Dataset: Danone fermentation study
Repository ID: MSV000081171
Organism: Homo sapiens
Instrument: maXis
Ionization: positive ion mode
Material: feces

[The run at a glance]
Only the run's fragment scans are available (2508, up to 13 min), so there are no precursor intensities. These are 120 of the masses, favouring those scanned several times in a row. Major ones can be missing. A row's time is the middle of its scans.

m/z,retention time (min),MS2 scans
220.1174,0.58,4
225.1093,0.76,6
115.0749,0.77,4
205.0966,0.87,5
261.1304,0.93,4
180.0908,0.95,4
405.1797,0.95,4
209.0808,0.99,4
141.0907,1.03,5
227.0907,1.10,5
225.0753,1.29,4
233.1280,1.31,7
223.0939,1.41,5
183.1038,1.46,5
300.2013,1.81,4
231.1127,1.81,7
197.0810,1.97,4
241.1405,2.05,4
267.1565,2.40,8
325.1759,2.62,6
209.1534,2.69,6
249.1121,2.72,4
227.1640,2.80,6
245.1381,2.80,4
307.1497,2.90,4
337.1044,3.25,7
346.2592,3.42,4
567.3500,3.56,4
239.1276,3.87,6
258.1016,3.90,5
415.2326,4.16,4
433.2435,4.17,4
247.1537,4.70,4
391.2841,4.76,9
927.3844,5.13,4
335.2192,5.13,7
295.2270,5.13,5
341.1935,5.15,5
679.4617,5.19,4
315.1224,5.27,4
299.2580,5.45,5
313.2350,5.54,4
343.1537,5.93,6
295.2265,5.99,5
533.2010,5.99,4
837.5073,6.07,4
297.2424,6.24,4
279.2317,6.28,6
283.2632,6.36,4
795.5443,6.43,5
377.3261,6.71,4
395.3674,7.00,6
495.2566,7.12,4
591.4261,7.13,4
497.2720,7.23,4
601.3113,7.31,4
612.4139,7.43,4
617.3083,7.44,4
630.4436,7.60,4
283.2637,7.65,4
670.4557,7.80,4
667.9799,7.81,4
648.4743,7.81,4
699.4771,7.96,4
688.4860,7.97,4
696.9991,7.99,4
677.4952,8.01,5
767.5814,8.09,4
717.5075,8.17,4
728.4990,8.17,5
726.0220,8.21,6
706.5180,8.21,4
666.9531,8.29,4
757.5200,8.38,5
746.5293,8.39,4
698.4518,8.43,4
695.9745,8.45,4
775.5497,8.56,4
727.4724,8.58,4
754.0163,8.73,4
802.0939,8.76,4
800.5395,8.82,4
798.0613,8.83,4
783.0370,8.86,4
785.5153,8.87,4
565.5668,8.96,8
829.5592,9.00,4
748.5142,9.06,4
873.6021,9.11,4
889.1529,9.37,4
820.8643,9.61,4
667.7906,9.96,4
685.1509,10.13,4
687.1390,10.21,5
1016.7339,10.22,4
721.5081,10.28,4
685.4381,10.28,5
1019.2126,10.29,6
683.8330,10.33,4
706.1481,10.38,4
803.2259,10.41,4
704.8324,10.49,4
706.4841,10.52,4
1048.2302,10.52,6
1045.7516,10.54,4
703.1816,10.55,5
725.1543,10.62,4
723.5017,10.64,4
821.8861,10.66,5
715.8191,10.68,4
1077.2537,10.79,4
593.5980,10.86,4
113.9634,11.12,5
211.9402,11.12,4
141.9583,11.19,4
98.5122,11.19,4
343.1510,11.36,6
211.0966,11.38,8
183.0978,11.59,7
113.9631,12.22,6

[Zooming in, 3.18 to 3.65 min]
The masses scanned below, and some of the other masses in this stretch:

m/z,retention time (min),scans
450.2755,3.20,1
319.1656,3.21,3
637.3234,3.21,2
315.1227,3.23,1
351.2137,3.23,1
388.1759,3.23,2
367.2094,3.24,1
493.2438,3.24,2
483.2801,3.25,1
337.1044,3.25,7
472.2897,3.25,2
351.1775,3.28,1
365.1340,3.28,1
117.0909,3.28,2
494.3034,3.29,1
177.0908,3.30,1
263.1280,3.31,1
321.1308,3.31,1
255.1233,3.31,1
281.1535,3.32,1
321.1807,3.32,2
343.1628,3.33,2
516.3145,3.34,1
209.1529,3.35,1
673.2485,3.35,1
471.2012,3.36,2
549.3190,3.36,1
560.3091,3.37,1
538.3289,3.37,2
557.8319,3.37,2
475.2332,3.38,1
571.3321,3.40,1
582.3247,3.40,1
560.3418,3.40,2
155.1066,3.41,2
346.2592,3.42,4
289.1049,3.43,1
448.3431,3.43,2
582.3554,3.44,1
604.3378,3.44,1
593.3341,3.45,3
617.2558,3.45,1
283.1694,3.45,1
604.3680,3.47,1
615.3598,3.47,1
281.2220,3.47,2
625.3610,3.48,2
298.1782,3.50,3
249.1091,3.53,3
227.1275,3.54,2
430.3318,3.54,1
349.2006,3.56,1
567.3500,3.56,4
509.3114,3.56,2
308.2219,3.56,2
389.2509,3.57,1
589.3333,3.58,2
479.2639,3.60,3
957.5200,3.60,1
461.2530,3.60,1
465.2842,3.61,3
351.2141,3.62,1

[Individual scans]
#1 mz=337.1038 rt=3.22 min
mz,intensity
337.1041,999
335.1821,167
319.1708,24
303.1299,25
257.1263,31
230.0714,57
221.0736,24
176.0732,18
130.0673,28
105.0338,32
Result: Ion formula probably C18H18NaO5+. A better scan would help confirm this.

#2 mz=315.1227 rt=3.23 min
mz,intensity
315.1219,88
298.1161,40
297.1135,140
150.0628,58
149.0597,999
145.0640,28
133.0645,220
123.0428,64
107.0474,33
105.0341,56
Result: Likely Diethylene glycol dibenzoate, O=C(OCCOCCOC(=O)c1ccccc1)c1ccccc1 (C18H18O5, [M+H]+). Class: Benzene and substituted derivatives. A better scan would help confirm this.
Fragment ions:
315.1219 = C18H19O5+ precursor
149.0597 = C9H9O2+ loss of C9H10O3
133.0645 = C9H9O+ loss of C9H10O4
123.0428 = C7H7O2+ loss of C11H12O3
105.0341 = C7H5O+ benzoyl
Chance of each structure for C18H18O5 [M+H]+:
Diethylene glycol dibenzoate, O=C(OCCOCCOC(=O)c1ccccc1)c1ccccc1, p=0.84
not listed, p=0.16

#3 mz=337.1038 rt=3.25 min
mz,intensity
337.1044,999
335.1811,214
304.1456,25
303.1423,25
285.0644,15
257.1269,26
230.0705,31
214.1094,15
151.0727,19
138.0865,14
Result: Appears at about the same time as scan 2, and the two masses fit one molecule, C18H18O5, as [M+H]+ there and [M+Na]+ here. That would make the ion C18H18NaO5+.

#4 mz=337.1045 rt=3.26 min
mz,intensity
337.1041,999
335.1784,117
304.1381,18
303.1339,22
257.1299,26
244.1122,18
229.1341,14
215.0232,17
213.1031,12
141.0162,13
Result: Comes out with scan 2, and the two masses fit one molecule, C18H18O5, as [M+H]+ there and [M+Na]+ here. That would make the ion C18H18NaO5+.

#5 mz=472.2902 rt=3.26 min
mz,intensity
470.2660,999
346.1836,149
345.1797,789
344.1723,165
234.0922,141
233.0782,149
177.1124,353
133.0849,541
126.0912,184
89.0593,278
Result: Ion formula probably C24H42NO8+. A better scan would help confirm this.

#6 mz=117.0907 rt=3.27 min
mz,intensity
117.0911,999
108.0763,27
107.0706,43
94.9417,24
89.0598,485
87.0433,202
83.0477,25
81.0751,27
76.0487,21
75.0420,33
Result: Likely formula C6H12O2 ([M+H]+, ion C6H13O2+). A better scan would help confirm this.
Fragment ions:
117.0911 = C6H13O2+ precursor
89.0598 = C4H9O2+ loss of C2H4
87.0433 = C4H7O2+ loss of C2H6
Chance of each structure for C6H12O2 [M+H]+:
Butyl acetate, CCCCOC(C)=O, p=0.32
ethyl butanoate, CCCC(=O)OCC, p=0.04
not listed, p=0.64

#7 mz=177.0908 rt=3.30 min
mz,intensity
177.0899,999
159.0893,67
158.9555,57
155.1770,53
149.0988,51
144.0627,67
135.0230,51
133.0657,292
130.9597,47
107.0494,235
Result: Likely formula C11H12O2 ([M+H]+, ion C11H13O2+).

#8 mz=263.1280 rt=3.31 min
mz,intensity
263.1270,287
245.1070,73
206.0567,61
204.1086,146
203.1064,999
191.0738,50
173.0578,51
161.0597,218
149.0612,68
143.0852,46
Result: Ion formula probably C15H19O4+. A better scan would help confirm this.
Fragment ions:
263.1270 = C15H19O4+ precursor
203.1064 = C13H15O2+ loss of C2H4O2
161.0597 = C10H9O2+ loss of C5H10O2
143.0852 = C11H11+ loss of C4H8O4

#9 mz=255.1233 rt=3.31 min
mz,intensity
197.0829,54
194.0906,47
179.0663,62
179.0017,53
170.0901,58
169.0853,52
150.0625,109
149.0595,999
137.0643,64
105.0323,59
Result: Likely formula C13H18O5 ([M+H]+, ion C13H19O5+). A better scan would help confirm this.
Fragment ions:
169.0853 = C9H13O3+ loss of C4H6O2
149.0595 = C9H9O2+ loss of C4H10O3
105.0323 = C7H5O+ loss of C6H14O4
Chance of each structure for C13H18O5 [M+H]+:
2-[2-(2-hydroxyethoxy)ethoxy]ethyl benzoate, O=C(OCCOCCOCCO)c1ccccc1, p=0.21
CCOC1OC=C(C(=O)OC)C2CC=C(CO)C12, p=0.03
not listed, p=0.76

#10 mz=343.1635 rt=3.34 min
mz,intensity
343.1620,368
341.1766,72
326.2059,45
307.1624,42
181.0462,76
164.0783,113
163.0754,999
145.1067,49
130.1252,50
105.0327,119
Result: Ion formula probably C17H24N2NaO4+. A better scan would help confirm this.
Fragment ions:
343.1620 = C17H24N2NaO4+ precursor
181.0462 = C7H10NaO4+ loss of C10H14N2
163.0754 = C10H11O2+ loss of C7H13N2NaO2
105.0327 = C7H5O+

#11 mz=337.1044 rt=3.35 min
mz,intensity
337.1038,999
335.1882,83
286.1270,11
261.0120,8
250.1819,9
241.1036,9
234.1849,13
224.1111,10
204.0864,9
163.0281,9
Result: Comes out with scan 2, and the two masses fit one molecule, C18H18O5, as [M+H]+ there and [M+Na]+ here. That would make the ion C18H18NaO5+.

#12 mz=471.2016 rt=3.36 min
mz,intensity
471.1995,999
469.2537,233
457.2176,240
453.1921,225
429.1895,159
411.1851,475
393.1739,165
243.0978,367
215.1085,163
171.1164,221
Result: Losses from the precursor: C2H2O to 429.1895. Small ions: 171.1164 C13H15+.

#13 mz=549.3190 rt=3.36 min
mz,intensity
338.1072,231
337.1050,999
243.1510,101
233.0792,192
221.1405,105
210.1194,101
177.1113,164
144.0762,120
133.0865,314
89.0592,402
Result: Small ions: 144.0762 C5H10N3O2+, 89.0592 C4H9O2+. Commonly read as 89.0592 (polyethylene glycol unit), though other structures fit.

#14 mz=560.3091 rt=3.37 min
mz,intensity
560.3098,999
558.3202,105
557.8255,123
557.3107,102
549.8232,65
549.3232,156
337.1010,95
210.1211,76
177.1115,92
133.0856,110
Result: Small ions: 133.0856 C6H13O3+. Commonly read as 133.0856 (polyethylene glycol unit), though other structures fit.

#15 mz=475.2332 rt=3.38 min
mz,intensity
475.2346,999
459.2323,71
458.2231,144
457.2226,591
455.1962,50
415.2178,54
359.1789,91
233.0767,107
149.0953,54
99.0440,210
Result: Losses from the precursor: H2O to 457.2226. Small ions: 99.0440 C5H7O2+.

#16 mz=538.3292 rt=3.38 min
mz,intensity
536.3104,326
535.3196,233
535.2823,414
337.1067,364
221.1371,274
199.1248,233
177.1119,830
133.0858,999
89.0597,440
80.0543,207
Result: Small ions: 133.0858 C6H13O3+, 89.0597 C4H9O2+. Commonly read as 133.0858 (polyethylene glycol unit), 89.0597 (polyethylene glycol unit), though other structures fit.

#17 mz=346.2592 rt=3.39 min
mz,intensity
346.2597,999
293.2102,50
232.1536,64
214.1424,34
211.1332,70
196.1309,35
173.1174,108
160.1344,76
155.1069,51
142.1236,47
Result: Ion formula probably C18H36NO5+. A better scan would help confirm this.

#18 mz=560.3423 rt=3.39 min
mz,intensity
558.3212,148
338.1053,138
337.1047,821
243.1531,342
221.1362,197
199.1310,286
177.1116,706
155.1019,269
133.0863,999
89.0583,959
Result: Ion formula probably C28H50NO10+. A better scan would help confirm this.

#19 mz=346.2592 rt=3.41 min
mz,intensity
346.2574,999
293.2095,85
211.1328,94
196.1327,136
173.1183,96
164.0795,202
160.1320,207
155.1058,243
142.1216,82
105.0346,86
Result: Ion formula probably C18H36NO5+. A better scan would help confirm this.

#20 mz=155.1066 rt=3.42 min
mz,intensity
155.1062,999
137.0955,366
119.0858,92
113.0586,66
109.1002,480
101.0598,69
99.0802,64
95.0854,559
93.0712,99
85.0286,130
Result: Likely formula C9H14O2 ([M+H]+, ion C9H15O2+).
Fragment ions:
155.1062 = C9H15O2+ precursor
137.0955 = C9H13O+ loss of H2O
119.0858 = C9H11+ loss of 2 H2O
113.0586 = C6H9O2+ loss of C3H6
109.1002 = C8H13+ loss of CH2O2
101.0598 = C5H9O2+ loss of C4H6
99.0802 = C6H11O+ loss of C3H4O
95.0854 = C7H11+ loss of C2H4O2
85.0286 = C4H5O2+ loss of C5H10
Chance of each structure for C9H14O2 [M+H]+:
5-pent-1-enyloxolan-2-one, CCCC=CC1CCC(=O)O1, p=0.14
5-(3-methylbut-1-enyl)oxolan-2-one, CC(C)C=CC1CCC(=O)O1, p=0.04
not listed, p=0.82

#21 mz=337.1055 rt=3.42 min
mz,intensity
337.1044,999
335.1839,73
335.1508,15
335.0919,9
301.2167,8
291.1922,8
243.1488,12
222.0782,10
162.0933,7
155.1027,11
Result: Elutes with scan 2, and the two masses fit one molecule, C18H18O5, as [M+H]+ there and [M+Na]+ here. So this ion is probably C18H18NaO5+.

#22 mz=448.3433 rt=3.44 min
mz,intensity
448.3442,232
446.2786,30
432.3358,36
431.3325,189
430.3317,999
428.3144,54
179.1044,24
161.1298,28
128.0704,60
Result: Composition C27H46NO4+; not identified further. A better scan would help confirm this.
Fragment ions:
448.3442 = C27H46NO4+ precursor
430.3317 = C27H44NO3+ loss of H2O
128.0704 = C6H10NO2+

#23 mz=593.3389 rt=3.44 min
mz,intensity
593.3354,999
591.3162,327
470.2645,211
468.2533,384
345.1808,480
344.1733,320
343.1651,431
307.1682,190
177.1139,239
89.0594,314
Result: Small ions: 89.0594 C4H9O2+. Commonly read as 89.0594 (polyethylene glycol unit), though other structures fit.

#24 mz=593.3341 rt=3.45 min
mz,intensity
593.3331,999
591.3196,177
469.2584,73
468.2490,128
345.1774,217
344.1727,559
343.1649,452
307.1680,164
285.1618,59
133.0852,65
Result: Likely formula C33H44N4O6 ([M+H]+, ion C33H45N4O6+).
Fragment ions:
593.3331 = C33H45N4O6+ precursor
469.2584 = C28H37O6+ loss of C5H8N4
468.2490 = C26H34N3O5+ loss of C7H11NO
344.1727 = C19H24N2O4+•
343.1649 = C19H23N2O4+
307.1680 = C21H23O2+
Chance of each structure for C33H44N4O6 [M+H]+:
CCC1=C(C)C(=O)NC1CC1=NC(=Cc2[nH]c(CC3NC(=O)C(CC)C3C)c(C)c2CCC(=O)O)C(CCC(=O)O)=C1C (in silico), p=0.12
CCC=C(C)C(Cc1[nH]c(C=C2N=C(CC3NC(=O)C(C)=C3CC)C(C)=C2CCC(=O)O)c(CCC(=O)O)c1C)NC=O, p=0.04
not listed, p=0.84

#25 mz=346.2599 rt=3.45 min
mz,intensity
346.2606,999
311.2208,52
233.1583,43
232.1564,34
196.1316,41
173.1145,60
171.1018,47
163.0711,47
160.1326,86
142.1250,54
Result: Small ions: 171.1018 C9H15O3+.

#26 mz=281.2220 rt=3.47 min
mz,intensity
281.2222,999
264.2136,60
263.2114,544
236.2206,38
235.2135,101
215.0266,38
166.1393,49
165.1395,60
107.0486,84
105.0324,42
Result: Composition C16H29N2O2+; not identified further. A better scan would help confirm this.
Fragment ions:
281.2222 = C16H29N2O2+ precursor
263.2114 = C16H27N2O+ loss of H2O
107.0486 = C7H7O+ loss of C9H22N2O
105.0324 = C7H5O+

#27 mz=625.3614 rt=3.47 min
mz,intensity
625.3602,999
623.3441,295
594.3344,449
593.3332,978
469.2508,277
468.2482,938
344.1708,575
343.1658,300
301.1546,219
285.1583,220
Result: Likely formula C34H48N4O7 ([M+H]+, ion C34H49N4O7+). A better scan would help confirm this.
Fragment ions:
625.3602 = C34H49N4O7+ precursor
593.3332 = C33H45N4O6+ loss of CH4O
468.2482 = C26H34N3O5+ loss of C8H15NO2
344.1708 = C16H26NO7+
343.1658 = C19H23N2O4+
301.1546 = C17H21N2O3+
285.1583 = C17H21N2O2+

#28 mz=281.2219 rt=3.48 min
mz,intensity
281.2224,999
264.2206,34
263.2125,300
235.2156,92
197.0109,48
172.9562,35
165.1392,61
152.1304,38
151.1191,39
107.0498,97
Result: Ion formula probably C16H29N2O2+.

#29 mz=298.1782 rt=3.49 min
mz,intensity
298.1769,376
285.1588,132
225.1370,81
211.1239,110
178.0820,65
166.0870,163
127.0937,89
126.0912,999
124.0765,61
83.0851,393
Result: Ion formula probably C17H25NNaO2+. A better scan would help confirm this.
Fragment ions:
298.1769 = C17H25NNaO2+ precursor
126.0912 = C7H12NO+ loss of C10H13NaO
83.0851 = C6H11+
Chance of each structure for C17H25NO2 [M+Na]+:
Menthyl anthranilate, CC1CCC(C(C)C)C(OC(=O)c2ccccc2N)C1, p=0.13
not listed, p=0.87

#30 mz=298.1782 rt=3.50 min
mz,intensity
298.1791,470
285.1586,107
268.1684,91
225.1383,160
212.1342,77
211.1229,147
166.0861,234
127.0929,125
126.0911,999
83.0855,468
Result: Ion formula probably C17H25NNaO2+. A better scan would help confirm this.
Fragment ions:
298.1791 = C17H25NNaO2+ precursor
166.0861 = C9H12NO2+ loss of C8H13Na
126.0911 = C7H12NO+ loss of C10H13NaO
83.0855 = C6H11+
Chance of each structure for C17H25NO2 [M+Na]+:
Menthyl anthranilate, CC1CCC(C(C)C)C(OC(=O)c2ccccc2N)C1, p=0.13
not listed, p=0.87

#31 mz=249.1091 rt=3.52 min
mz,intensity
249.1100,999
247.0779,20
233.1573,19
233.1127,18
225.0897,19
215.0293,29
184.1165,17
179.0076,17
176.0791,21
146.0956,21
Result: Ion formula probably C12H18NaO4+. A better scan would help confirm this.

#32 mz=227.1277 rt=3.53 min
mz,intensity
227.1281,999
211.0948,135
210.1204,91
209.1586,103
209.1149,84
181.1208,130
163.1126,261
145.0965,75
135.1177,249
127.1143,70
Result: Ion formula probably C12H19O4+.

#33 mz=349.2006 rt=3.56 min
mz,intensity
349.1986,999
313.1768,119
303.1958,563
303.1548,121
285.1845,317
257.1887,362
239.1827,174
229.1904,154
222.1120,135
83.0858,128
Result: Likely formula C20H28O5 ([M+H]+, ion C20H29O5+).

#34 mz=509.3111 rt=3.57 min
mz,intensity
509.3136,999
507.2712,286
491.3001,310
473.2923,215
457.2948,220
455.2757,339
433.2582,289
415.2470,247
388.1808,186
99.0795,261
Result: Losses from the precursor: H2O to 491.3001.

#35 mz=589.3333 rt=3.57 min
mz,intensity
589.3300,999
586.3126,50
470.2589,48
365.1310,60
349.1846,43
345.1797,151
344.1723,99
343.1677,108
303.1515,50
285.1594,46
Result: Likely formula C27H46N6O7 ([M+Na]+, ion C27H46N6NaO7+). Class: Carboxylic acids and derivatives. This ion alone may not settle the call.
Fragment ions:
589.3300 = C27H46N6NaO7+ precursor
365.1310 = C15H22N2NaO7+
349.1846 = C15H26N4NaO4+
345.1797 = C19H25N2O4+
303.1515 = C11H24N2NaO6+
285.1594 = C17H21N2O2+

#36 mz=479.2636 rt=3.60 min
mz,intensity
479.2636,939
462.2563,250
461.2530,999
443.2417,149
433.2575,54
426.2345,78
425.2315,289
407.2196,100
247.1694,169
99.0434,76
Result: Likely formula C26H38O8 ([M+H]+, ion C26H39O8+).
Fragment ions:
479.2636 = C26H39O8+ precursor
461.2530 = C26H37O7+ loss of H2O
443.2417 = C26H35O6+ loss of 2 H2O
433.2575 = C25H37O6+ loss of CH2O2
425.2315 = C26H33O5+ loss of 3 H2O
407.2196 = C26H31O4+
247.1694 = C16H23O2+
99.0434 = C5H7O2+

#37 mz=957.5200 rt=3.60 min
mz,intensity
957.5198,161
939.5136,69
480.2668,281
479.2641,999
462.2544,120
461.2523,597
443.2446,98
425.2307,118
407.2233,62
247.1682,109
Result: Appears at about the same time as scan 36, and the two masses fit one molecule, C26H38O8, as [M+H]+ there and [2M+H]+ here. So this ion is probably C52H77O16+.
Fragment ions:
957.5198 = C52H77O16+ precursor
479.2641 = C26H39O8+
461.2523 = C26H37O7+
425.2307 = C26H33O5+
247.1682 = C16H23O2+

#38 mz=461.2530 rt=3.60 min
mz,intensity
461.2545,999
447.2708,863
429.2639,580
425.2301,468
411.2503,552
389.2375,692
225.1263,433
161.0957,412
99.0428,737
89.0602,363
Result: Ion formula probably C26H37O7+.

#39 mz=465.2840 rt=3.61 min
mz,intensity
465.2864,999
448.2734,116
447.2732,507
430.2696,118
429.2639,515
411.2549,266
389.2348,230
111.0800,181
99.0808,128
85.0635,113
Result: Ion formula probably C26H41O7+.

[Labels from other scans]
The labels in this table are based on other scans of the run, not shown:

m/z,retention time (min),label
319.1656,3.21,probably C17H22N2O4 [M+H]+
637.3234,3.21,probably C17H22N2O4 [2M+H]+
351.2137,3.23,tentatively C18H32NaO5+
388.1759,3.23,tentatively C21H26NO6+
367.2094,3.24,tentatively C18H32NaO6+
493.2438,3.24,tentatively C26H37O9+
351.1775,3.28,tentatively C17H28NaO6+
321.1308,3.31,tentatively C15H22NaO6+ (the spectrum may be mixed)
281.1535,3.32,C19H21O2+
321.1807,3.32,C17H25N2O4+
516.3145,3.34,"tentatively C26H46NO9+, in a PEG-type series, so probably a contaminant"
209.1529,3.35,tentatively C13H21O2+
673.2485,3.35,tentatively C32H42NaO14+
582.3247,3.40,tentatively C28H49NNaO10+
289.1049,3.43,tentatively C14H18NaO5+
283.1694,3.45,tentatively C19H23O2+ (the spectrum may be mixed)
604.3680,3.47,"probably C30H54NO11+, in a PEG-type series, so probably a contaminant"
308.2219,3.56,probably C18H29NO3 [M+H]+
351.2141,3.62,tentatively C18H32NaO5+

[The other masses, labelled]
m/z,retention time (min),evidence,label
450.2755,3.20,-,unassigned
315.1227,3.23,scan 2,"likely Diethylene glycol dibenzoate, C18H18O5 [M+H]+, usually a lab contaminant"
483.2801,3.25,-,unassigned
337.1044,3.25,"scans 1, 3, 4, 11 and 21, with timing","probably [M+Na]+ of the molecule that gives 315.1227 (likely Diethylene glycol dibenzoate), usually a lab contaminant"
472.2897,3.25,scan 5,"tentatively C24H42NO8+, in a PEG-type series, so probably a contaminant"
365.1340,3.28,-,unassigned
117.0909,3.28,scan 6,probably C6H12O2 [M+H]+
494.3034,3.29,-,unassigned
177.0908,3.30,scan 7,probably C11H12O2 [M+H]+
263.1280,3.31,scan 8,tentatively C15H19O4+
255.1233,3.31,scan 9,probably C13H18O5 [M+H]+
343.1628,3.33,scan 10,tentatively C17H24N2NaO4+
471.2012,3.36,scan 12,unassigned
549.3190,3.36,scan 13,unassigned
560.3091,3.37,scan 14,unassigned
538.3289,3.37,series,"probably a PEG-type polymer or detergent, in a series with steps of C2H4O"
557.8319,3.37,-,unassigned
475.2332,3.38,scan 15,unassigned
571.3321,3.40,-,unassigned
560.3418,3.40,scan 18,"tentatively C28H50NO10+, in a PEG-type series, so probably a contaminant"
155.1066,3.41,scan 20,probably C9H14O2 [M+H]+
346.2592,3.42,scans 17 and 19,tentatively C18H36NO5+
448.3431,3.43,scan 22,probably C27H46NO4+
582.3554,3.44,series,"probably a PEG-type polymer or detergent, in a series with steps of C2H4O"
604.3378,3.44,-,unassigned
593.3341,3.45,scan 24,probably C33H44N4O6 [M+H]+
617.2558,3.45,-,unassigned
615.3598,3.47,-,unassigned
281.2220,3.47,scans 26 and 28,probably C16H29N2O2+
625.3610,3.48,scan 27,probably C34H48N4O7 [M+H]+
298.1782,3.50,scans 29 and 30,tentatively C17H25NNaO2+
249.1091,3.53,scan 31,tentatively C12H18NaO4+
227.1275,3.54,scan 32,tentatively C12H19O4+
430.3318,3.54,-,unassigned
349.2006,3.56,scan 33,probably C20H28O5 [M+H]+
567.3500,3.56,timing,probably [M+H]+ of the molecule that gives 589.3333 (C27H46N6O7)
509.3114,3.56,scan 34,unassigned
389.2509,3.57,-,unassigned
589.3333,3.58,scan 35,probably C27H46N6O7 [M+Na]+
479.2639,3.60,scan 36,probably C26H38O8 [M+H]+
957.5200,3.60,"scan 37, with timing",probably [2M+H]+ of the molecule that gives 479.2639 (C26H38O8)
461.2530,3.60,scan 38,tentatively C26H37O7+
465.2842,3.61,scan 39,tentatively C26H41O7+

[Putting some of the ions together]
- At 3.23 min, 2 masses probably come from one molecule, likely Diethylene glycol dibenzoate (C18H18O5), usually a lab contaminant: 315.1227 [M+H]+ and 337.1044 [M+Na]+.
- At 3.58 min, 2 masses probably come from one molecule, C27H46N6O7: 589.3333 [M+Na]+ and 567.3500 [M+H]+.
- At 3.60 min, 2 masses probably come from one molecule, C26H38O8: 479.2639 [M+H]+ and 957.5200 [2M+H]+.